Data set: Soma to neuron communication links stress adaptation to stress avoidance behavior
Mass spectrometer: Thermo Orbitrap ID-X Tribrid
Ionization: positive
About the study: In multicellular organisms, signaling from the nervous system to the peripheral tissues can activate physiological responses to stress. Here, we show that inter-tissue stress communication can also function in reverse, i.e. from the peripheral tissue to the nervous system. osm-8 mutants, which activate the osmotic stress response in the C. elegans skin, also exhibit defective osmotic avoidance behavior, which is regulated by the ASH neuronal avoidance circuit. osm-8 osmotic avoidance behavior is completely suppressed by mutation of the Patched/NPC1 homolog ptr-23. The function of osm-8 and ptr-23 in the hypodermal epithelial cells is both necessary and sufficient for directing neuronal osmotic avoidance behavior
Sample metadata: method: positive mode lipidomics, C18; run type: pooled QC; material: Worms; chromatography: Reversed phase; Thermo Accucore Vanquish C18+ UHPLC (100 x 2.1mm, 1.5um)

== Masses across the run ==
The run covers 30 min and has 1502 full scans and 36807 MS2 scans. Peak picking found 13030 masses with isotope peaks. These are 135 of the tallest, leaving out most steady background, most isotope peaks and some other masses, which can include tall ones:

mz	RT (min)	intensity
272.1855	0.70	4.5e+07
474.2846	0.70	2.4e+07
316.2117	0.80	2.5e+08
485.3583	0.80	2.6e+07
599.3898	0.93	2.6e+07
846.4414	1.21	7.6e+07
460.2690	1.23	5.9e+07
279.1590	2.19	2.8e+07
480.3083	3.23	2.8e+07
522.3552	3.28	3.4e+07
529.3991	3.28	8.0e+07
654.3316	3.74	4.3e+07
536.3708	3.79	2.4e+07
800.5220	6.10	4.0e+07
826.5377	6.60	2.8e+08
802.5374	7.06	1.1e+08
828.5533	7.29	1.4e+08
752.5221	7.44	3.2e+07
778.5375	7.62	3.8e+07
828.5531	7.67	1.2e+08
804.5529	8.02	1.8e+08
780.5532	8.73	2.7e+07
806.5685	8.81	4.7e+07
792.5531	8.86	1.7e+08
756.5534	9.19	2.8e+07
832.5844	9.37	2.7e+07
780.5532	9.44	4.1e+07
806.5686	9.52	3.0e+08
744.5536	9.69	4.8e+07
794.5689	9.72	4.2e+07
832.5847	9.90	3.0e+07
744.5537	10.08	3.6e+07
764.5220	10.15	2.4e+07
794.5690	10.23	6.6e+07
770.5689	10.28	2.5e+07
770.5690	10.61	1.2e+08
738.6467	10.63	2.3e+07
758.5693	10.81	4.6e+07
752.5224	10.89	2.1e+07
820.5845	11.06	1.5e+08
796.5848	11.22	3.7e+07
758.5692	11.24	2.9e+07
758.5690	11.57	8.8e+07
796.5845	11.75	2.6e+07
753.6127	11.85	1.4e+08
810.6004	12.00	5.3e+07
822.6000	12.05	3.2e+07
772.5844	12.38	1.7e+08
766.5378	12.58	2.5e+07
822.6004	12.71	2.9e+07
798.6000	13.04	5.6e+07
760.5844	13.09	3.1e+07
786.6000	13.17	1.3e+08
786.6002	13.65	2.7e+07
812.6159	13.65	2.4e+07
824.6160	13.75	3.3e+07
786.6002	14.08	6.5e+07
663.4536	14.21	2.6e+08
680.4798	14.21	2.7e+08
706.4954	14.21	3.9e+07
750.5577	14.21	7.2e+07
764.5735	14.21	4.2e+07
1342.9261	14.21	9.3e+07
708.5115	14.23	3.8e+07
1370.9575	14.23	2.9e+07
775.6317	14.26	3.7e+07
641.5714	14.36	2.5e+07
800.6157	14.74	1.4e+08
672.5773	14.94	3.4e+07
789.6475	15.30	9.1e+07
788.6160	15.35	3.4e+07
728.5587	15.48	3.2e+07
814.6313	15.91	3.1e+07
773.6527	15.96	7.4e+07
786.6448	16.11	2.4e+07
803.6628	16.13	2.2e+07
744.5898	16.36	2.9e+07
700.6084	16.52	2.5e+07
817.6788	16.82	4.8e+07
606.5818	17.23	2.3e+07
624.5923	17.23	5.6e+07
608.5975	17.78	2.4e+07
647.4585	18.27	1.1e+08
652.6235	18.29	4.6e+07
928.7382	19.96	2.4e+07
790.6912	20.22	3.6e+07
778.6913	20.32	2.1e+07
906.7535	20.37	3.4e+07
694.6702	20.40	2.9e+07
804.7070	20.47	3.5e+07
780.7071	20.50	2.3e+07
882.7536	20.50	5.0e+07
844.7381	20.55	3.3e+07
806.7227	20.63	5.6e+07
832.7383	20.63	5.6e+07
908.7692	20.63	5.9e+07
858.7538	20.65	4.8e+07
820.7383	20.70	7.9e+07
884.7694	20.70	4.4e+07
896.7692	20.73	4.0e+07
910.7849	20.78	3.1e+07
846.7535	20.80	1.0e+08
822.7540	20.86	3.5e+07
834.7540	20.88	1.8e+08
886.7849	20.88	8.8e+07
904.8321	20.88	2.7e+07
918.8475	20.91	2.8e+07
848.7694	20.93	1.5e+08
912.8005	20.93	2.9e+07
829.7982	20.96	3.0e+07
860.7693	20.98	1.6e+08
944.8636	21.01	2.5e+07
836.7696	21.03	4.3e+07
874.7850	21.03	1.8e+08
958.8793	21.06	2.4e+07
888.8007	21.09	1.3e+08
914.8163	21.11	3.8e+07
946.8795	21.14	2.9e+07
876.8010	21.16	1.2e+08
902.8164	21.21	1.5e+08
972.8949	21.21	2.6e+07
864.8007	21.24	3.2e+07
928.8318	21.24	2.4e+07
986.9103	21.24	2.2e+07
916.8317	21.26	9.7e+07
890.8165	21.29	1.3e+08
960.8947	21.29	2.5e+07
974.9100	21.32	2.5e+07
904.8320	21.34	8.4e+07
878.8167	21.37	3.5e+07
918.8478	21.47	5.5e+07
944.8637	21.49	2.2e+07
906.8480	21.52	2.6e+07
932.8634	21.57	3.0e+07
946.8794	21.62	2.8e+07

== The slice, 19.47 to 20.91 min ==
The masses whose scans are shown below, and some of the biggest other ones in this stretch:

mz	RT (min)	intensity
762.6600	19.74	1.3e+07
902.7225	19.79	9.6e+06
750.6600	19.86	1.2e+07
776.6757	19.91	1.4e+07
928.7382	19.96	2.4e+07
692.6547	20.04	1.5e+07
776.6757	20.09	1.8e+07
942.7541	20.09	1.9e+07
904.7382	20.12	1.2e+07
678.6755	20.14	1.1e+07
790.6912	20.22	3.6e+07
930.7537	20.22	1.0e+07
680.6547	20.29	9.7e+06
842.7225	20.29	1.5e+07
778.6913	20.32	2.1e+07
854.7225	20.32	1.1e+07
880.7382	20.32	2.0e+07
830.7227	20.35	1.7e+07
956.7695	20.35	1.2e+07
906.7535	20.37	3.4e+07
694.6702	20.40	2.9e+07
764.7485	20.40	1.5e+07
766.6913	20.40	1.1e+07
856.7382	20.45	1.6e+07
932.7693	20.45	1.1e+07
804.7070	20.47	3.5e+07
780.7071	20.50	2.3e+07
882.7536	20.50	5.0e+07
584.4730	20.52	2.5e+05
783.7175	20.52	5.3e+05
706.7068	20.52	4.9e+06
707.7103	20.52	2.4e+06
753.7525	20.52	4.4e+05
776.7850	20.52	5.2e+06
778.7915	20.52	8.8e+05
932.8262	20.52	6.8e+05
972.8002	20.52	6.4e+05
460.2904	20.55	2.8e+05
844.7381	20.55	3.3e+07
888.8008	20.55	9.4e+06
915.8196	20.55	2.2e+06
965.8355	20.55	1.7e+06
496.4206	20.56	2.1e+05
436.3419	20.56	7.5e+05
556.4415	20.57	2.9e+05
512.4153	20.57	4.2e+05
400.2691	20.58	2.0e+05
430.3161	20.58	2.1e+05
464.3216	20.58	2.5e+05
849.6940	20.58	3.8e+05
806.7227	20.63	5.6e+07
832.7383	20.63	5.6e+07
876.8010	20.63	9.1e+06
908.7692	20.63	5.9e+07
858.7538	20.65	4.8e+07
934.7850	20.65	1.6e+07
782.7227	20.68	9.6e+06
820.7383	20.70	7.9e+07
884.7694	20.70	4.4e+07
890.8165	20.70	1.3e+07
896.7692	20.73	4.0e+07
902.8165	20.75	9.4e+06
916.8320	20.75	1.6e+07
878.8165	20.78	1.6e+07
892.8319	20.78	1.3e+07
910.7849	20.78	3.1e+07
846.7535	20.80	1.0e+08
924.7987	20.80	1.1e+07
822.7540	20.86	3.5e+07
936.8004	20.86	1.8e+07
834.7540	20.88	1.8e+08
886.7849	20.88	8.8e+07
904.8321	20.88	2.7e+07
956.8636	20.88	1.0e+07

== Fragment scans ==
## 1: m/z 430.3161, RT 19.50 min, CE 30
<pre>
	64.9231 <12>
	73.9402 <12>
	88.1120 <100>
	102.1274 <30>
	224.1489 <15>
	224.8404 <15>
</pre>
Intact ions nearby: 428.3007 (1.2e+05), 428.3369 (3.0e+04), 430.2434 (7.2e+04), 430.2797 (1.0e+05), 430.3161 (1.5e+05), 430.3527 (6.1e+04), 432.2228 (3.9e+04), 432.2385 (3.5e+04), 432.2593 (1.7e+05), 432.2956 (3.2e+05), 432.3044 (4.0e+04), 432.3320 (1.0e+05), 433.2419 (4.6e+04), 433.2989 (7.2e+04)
Small ions: 102.1274 C6H16N+, 88.1120 C5H14N+. Formula candidates: C23H44NO6+, score 0.45. The spectrum may be mixed.

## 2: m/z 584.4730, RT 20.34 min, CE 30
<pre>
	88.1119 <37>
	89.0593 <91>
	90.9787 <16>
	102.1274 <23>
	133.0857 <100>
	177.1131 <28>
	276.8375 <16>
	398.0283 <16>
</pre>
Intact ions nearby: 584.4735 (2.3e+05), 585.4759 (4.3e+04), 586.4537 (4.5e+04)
Composition C30H66NO9+; not identified further. Class: Organooxygen compounds.
Peak formulas, by exact mass:
  89.0593 = C4H9O2+
  133.0857 = C6H13O3+

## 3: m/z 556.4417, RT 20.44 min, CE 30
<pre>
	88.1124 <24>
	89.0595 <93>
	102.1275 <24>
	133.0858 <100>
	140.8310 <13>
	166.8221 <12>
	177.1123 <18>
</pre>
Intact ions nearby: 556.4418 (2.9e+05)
Composition C28H62NO9+; not identified further. Class: Organooxygen compounds.
Peak formulas, by exact mass:
  89.0595 = C4H9O2+
  133.0858 = C6H13O3+
  177.1123 = C8H17O4+

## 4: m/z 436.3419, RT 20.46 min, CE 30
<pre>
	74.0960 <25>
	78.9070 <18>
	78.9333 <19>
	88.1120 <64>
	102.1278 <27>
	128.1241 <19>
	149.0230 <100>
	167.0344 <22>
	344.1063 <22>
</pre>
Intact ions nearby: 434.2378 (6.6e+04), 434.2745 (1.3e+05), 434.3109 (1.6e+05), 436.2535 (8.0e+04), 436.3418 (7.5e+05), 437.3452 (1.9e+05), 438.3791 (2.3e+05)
Composition C26H46NO4+; not identified further.
Peak formulas, by exact mass:
  74.0960 = C4H12N+
  88.1120 = C5H14N+
  102.1278 = C6H16N+
  149.0230 = C8H5O3+
  167.0344 = C8H7O4+
Structure candidates for C26H42O4 [M+NH4]+, most likely first:
  Dinonyl phthalate, CCCCCCCCCOC(=O)c1ccccc1C(=O)OCCCCCCCCC (0.10)
  Octyl decyl phthalate, CCCCCCCCCCOC(=O)c1ccccc1C(=O)OCCCCCCCC (0.04)
  something else (0.86)

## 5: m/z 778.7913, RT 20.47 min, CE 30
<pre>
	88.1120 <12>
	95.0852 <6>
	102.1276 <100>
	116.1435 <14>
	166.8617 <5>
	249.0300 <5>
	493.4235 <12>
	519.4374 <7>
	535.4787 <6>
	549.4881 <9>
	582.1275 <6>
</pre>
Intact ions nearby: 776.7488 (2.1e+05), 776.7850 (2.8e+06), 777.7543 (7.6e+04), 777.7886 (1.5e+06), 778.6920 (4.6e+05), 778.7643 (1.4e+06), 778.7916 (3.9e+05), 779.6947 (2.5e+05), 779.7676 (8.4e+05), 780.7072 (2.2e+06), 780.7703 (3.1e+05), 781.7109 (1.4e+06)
Small ions: 116.1435 C7H18N+, 102.1276 C6H16N+, 95.0852 C7H11+, 88.1120 C5H14N+. The spectrum may be mixed.

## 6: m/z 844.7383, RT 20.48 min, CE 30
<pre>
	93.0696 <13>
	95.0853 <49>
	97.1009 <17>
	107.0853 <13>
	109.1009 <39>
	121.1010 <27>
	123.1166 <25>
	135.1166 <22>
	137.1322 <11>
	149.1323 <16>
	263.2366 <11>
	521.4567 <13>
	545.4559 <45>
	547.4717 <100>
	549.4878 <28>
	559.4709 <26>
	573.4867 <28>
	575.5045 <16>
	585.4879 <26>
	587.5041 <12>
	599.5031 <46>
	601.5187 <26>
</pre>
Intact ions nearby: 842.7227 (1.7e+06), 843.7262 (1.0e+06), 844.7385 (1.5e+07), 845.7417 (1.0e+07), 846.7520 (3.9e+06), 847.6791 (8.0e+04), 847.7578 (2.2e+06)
[M+NH4]+ of TG 50:4, C53H94O6 (rule-based lipid annotation).
Peak formulas, by exact mass:
  93.0696 = C7H9+
  95.0853 = C7H11+
  97.1009 = C7H13+
  107.0853 = C8H11+
  109.1009 = C8H13+
  121.1010 = C9H13+
  123.1166 = C9H15+
  135.1166 = C10H15+
  137.1322 = C10H17+
  149.1323 = C11H17+
  263.2366 = C18H31O+
  521.4567 = C33H61O4+
  545.4559 = C35H61O4+
  547.4717 = C35H63O4+
  549.4878 = C35H65O4+
  559.4709 = C36H63O4+
  573.4867 = C37H65O4+
  585.4879 = C38H65O4+
  599.5031 = C39H67O4+
  601.5187 = C39H69O4+

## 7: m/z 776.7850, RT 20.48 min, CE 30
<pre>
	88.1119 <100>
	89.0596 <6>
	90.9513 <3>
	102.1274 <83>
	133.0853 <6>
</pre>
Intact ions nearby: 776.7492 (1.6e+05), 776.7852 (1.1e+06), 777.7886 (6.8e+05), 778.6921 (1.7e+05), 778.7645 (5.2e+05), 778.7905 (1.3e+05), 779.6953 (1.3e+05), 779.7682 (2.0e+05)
Best ion formula, uncertain: C51H102NO3+.
Peak formulas, by exact mass:
  88.1119 = C5H14N+
  102.1274 = C6H16N+

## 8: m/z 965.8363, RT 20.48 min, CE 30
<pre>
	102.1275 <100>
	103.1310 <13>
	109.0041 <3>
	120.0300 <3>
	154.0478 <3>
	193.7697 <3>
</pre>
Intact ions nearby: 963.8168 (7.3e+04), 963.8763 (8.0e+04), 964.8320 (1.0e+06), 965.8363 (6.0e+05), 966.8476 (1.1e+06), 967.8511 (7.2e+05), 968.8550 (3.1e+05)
Best ion formula, uncertain: C62H110NO6+. The selected precursor is its M+1 isotope peak.

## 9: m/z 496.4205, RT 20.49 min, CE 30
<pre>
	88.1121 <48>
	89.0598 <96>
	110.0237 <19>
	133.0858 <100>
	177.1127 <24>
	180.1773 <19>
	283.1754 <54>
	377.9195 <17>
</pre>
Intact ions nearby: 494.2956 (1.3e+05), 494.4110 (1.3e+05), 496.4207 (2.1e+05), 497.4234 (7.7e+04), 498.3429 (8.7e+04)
Composition C26H58NO7+; not identified further.
Peak formulas, by exact mass:
  283.1754 = C12H27O7+

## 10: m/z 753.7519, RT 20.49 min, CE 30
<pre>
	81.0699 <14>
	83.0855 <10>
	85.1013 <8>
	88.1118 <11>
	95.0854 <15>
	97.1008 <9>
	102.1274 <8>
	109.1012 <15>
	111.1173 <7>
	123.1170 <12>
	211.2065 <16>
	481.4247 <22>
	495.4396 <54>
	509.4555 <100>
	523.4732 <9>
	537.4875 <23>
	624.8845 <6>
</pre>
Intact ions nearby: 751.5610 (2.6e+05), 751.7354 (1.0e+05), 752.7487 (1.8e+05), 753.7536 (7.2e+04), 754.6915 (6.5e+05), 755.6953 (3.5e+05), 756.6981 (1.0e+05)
Best ion formula, uncertain: C48H98NO4+. The selected precursor is its M+1 isotope peak.

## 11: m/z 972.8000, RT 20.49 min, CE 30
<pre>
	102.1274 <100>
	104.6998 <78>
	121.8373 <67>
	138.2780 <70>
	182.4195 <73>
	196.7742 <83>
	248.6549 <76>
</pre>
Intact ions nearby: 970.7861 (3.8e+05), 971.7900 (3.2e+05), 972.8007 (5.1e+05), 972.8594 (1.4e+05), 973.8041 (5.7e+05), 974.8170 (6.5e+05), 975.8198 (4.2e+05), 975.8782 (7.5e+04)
Best ion formula, uncertain: C63H106NO6+. Much of the strong signal is not assigned to this ion.

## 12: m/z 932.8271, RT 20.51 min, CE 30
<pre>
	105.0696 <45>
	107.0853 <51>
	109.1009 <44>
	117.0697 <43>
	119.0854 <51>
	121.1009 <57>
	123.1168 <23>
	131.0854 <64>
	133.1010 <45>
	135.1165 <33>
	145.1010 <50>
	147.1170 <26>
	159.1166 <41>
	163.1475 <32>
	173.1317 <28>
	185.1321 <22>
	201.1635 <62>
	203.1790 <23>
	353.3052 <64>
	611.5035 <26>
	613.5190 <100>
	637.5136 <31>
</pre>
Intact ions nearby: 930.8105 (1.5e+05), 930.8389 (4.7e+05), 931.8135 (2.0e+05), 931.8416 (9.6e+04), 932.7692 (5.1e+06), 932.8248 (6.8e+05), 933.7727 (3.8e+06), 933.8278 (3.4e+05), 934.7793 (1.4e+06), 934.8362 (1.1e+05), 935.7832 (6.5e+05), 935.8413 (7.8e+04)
Small ions: 173.1317 C13H17+, 163.1475 C12H19+, 159.1166 C12H15+, 147.1170 C11H15+, 145.1010 C11H13+, 135.1165 C10H15+, 133.1010 C10H13+, 131.0854 C10H11+, 123.1168 C9H15+, 121.1009 C9H13+, 119.0854 C9H11+, 117.0697 C9H9+, 109.1009 C8H13+, 107.0853 C8H11+, 105.0696 C8H9+. The spectrum may be mixed.

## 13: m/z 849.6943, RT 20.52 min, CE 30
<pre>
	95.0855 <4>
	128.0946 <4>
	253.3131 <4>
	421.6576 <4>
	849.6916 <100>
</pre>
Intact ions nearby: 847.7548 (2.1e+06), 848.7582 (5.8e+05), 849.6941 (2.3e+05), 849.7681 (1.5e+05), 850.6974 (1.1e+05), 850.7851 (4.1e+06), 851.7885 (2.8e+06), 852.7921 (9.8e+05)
Comes out with scan 6, and the two masses fit one molecule, C53H94O6, as [M+NH4]+ there and [M+Na]+ here. That would make the ion C53H94NaO6+.

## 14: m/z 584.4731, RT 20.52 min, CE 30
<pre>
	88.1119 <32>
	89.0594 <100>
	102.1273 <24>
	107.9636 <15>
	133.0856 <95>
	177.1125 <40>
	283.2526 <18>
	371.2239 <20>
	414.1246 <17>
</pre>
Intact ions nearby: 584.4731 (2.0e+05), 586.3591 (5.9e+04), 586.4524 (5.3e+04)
Composition C30H66NO9+; not identified further. Class: Organooxygen compounds.
Peak formulas, by exact mass:
  89.0594 = C4H9O2+
  133.0856 = C6H13O3+
  177.1125 = C8H17O4+

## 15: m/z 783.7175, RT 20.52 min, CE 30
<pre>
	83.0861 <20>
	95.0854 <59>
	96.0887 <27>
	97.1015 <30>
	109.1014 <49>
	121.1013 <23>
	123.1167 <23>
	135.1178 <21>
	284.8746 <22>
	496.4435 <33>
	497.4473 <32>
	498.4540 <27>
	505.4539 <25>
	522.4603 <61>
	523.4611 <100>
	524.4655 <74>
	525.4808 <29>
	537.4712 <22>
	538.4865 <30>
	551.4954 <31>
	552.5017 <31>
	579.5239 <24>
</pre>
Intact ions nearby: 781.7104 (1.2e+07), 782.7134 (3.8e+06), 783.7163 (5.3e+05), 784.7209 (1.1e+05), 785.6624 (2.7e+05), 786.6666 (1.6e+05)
Best ion formula, uncertain: C47H95N2O6+. This ion alone may not settle the call.

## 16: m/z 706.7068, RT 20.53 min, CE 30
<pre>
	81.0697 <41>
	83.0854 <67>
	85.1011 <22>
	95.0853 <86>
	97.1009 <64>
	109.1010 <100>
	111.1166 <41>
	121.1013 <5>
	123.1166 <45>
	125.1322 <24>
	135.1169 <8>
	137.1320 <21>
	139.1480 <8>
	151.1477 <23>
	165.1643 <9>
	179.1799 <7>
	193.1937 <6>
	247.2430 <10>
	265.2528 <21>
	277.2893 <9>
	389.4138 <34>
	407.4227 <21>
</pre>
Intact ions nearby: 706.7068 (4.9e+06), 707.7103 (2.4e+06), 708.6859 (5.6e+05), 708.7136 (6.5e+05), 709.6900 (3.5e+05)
Ion C46H92NO3+, likely [M+NH4]+ of C46H88O3; structure open.
Peak formulas, by exact mass:
  81.0697 = C6H9+
  83.0854 = C6H11+
  85.1011 = C6H13+
  95.0853 = C7H11+
  97.1009 = C7H13+
  109.1010 = C8H13+
  111.1166 = C8H15+
  121.1013 = C9H13+
  123.1166 = C9H15+
  125.1322 = C9H17+
  135.1169 = C10H15+
  137.1320 = C10H17+
  139.1480 = C10H19+
  151.1477 = C11H19+
  165.1643 = C12H21+
  179.1799 = C13H23+
  193.1937 = C14H25+
  265.2528 = C18H33O+
  277.2893 = C20H37+
  389.4138 = C28H53+

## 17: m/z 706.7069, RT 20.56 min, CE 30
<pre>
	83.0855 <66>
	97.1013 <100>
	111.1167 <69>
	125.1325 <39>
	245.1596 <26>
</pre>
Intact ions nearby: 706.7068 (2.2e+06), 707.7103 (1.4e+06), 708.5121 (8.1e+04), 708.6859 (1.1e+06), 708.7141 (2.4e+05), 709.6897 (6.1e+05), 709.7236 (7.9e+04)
Best ion formula, uncertain: C46H92NO3+.
Peak formulas, by exact mass:
  83.0855 = C6H11+
  97.1013 = C7H13+
  111.1167 = C8H15+
  125.1325 = C9H17+

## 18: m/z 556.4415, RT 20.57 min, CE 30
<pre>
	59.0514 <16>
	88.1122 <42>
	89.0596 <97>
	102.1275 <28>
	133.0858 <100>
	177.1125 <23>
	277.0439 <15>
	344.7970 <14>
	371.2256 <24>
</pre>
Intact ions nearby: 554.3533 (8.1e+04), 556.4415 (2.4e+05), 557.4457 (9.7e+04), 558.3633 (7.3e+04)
Composition C28H62NO9+; not identified further. Class: Organooxygen compounds.
Peak formulas, by exact mass:
  89.0596 = C4H9O2+
  133.0858 = C6H13O3+
  177.1125 = C8H17O4+

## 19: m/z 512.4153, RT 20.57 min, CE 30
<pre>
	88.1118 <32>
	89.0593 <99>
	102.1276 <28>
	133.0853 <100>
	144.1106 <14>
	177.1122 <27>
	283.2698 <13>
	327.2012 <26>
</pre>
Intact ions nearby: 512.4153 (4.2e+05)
Composition C26H58NO8+; not identified further. Class: Organooxygen compounds.
Peak formulas, by exact mass:
  89.0593 = C4H9O2+
  133.0853 = C6H13O3+
  177.1122 = C8H17O4+
  327.2012 = C14H31O8+ loss of C12H27N

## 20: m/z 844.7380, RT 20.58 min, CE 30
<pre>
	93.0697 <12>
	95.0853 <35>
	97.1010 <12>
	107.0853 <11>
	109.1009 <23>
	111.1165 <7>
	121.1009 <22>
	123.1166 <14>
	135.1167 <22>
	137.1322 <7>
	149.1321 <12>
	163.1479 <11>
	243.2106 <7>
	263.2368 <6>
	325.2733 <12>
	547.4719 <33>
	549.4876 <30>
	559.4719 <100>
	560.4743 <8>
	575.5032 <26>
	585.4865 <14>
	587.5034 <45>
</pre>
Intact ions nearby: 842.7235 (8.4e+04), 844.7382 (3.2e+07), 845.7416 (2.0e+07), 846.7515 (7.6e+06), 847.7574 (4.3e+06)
triacylglycerol; TG 50:4; C53H94O6; [M+NH4]+.
Peak formulas, by exact mass:
  93.0697 = C7H9+
  95.0853 = C7H11+
  97.1010 = C7H13+
  107.0853 = C8H11+
  109.1009 = C8H13+
  111.1165 = C8H15+
  121.1009 = C9H13+
  123.1166 = C9H15+
  135.1167 = C10H15+
  137.1322 = C10H17+
  149.1321 = C11H17+
  163.1479 = C12H19+
  243.2106 = C18H27+
  263.2368 = C18H31O+
  325.2733 = C20H37O3+
  547.4719 = C35H63O4+
  549.4876 = C35H65O4+
  559.4719 = C36H63O4+
  575.5032 = C37H67O4+
  585.4865 = C38H65O4+
  587.5034 = C38H67O4+

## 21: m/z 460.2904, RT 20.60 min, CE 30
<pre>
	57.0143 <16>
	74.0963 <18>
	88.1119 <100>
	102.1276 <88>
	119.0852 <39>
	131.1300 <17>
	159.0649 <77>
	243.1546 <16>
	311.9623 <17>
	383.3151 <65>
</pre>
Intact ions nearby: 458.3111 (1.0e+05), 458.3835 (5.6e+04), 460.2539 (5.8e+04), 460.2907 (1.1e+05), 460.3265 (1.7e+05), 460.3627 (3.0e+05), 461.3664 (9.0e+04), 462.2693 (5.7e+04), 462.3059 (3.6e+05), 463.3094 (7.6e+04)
Formula candidates: C23H42NO8+, score 0.70. If C23H42NO8+: assigned product ions: 159.0649 C7H11O4+, 119.0852 C9H11+. The spectrum may be mixed.

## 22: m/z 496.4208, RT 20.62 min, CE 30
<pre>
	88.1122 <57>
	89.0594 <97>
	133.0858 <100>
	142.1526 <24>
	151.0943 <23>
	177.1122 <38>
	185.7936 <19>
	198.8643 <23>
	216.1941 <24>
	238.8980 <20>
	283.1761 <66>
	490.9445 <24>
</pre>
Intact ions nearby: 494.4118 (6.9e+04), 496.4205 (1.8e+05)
Best ion formula, uncertain: C26H58NO7+. A better scan would help confirm this.

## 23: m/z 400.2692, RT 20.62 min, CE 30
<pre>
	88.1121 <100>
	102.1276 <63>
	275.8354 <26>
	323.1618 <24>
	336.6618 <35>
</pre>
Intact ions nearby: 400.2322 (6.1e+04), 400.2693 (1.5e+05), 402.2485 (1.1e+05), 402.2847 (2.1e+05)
Best ion formula, uncertain: C21H38NO6+.
Peak formulas, by exact mass:
  88.1121 = C5H14N+
  102.1276 = C6H16N+

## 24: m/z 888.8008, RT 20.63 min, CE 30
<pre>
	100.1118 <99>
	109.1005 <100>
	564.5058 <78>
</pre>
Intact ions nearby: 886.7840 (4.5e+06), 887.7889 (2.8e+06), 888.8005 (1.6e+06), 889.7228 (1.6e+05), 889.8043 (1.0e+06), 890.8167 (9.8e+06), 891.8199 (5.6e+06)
Composition C56H106NO6+; not identified further.
Peak formulas, by exact mass:
  109.1005 = C8H13+

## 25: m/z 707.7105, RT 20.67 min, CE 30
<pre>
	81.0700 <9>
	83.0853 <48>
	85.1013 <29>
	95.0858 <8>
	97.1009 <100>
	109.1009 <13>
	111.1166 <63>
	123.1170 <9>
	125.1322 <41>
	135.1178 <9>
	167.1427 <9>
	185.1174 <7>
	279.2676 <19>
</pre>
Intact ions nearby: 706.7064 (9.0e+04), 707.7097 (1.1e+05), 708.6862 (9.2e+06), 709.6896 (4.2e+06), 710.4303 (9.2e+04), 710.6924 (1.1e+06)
Composition C46H92NO3+; not identified further. The selected precursor is its M+1 isotope peak.

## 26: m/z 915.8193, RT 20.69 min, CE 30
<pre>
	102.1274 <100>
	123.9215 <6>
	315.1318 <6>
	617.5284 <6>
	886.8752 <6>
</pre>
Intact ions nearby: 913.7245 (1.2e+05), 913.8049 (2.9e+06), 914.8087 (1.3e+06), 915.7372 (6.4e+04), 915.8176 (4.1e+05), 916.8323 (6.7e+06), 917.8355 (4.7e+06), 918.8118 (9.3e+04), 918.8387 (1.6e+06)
Best ion formula, uncertain: C58H108NO6+. Class: Glycerolipids. The selected precursor is its M+1 isotope peak.

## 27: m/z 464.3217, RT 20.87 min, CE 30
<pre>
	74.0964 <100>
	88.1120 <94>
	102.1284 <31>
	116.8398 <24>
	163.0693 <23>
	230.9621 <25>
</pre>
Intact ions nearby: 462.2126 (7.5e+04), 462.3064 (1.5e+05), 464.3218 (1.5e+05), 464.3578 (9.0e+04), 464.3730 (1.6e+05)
Small ions: 88.1120 C5H14N+, 74.0964 C4H12N+. The spectrum may be mixed.

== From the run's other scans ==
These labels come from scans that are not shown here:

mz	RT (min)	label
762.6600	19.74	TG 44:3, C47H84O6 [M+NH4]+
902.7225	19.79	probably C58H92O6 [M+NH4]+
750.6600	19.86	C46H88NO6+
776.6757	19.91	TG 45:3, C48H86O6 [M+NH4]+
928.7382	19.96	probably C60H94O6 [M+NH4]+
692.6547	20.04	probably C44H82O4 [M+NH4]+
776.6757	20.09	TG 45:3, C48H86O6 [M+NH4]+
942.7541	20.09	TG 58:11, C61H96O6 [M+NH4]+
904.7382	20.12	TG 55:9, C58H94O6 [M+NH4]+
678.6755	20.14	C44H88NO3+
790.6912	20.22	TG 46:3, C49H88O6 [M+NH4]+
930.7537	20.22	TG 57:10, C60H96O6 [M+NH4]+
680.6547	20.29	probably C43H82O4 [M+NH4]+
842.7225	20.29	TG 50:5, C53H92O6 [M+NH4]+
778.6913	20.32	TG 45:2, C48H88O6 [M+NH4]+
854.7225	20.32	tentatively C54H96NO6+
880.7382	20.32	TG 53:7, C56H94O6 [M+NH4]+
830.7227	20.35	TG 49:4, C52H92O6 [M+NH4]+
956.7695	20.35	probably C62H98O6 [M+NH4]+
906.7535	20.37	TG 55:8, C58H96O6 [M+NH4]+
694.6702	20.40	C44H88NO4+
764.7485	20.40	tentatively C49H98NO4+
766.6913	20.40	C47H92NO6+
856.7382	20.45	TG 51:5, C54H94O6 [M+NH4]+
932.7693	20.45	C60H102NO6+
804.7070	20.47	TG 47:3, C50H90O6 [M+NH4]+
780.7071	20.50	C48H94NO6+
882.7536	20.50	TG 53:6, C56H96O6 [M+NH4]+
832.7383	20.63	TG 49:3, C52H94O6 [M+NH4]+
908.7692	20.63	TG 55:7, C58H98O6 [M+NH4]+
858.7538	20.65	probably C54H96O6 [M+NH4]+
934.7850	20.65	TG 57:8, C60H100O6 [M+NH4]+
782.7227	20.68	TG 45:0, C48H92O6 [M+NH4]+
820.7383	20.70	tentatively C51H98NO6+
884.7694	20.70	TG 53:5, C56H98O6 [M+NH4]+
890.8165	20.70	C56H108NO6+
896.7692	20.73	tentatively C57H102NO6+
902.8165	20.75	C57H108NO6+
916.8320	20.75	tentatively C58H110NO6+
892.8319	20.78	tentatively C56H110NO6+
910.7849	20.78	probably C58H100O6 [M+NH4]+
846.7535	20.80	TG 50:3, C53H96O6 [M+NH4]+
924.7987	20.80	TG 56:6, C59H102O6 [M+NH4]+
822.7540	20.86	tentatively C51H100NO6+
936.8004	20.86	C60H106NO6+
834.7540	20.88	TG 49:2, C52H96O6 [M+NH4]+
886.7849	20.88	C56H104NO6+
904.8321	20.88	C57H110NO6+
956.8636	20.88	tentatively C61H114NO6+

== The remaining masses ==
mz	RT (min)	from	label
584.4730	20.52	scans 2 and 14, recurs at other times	C30H66NO9+ (perhaps background, or a peak's tail)
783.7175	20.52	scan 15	tentatively C47H95N2O6+
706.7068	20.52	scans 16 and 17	probably C46H88O3 [M+NH4]+
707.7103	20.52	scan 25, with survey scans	probably an isotope peak of 706.7068
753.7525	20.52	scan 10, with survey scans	probably an isotope peak of 752.7488
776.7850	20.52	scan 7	tentatively C51H102NO3+
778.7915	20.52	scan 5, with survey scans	probably an isotope peak of 776.7850
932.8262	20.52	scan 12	unknown
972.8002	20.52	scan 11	tentatively C63H106NO6+ (the spectrum may be mixed)
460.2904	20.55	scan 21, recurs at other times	unknown (perhaps background, or a peak's tail)
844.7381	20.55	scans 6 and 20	TG 50:4, C53H94O6 [M+NH4]+
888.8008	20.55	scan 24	C56H106NO6+
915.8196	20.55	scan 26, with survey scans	probably an isotope peak of 914.8165
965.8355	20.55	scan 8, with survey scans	probably an isotope peak of 964.8322
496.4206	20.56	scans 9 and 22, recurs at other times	C26H58NO7+ (perhaps background, or a peak's tail)
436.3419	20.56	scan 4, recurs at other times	C26H46NO4+ (perhaps background, or a peak's tail)
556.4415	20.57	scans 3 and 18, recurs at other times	C28H62NO9+ (perhaps background, or a peak's tail)
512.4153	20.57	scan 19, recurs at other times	C26H58NO8+ (perhaps background, or a peak's tail)
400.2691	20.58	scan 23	tentatively C21H38NO6+
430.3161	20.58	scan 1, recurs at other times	unknown (perhaps background, or a peak's tail)
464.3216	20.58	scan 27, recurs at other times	unknown (perhaps background, or a peak's tail)
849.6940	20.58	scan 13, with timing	probably [M+Na]+ of the molecule that gives 844.7381 (TG 50:4)
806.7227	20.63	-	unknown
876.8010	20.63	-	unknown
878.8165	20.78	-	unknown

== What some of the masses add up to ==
- At 20.55 min, 2 masses probably come from one molecule, TG 50:4 (C53H94O6): 844.7381 [M+NH4]+ and 849.6940 [M+Na]+.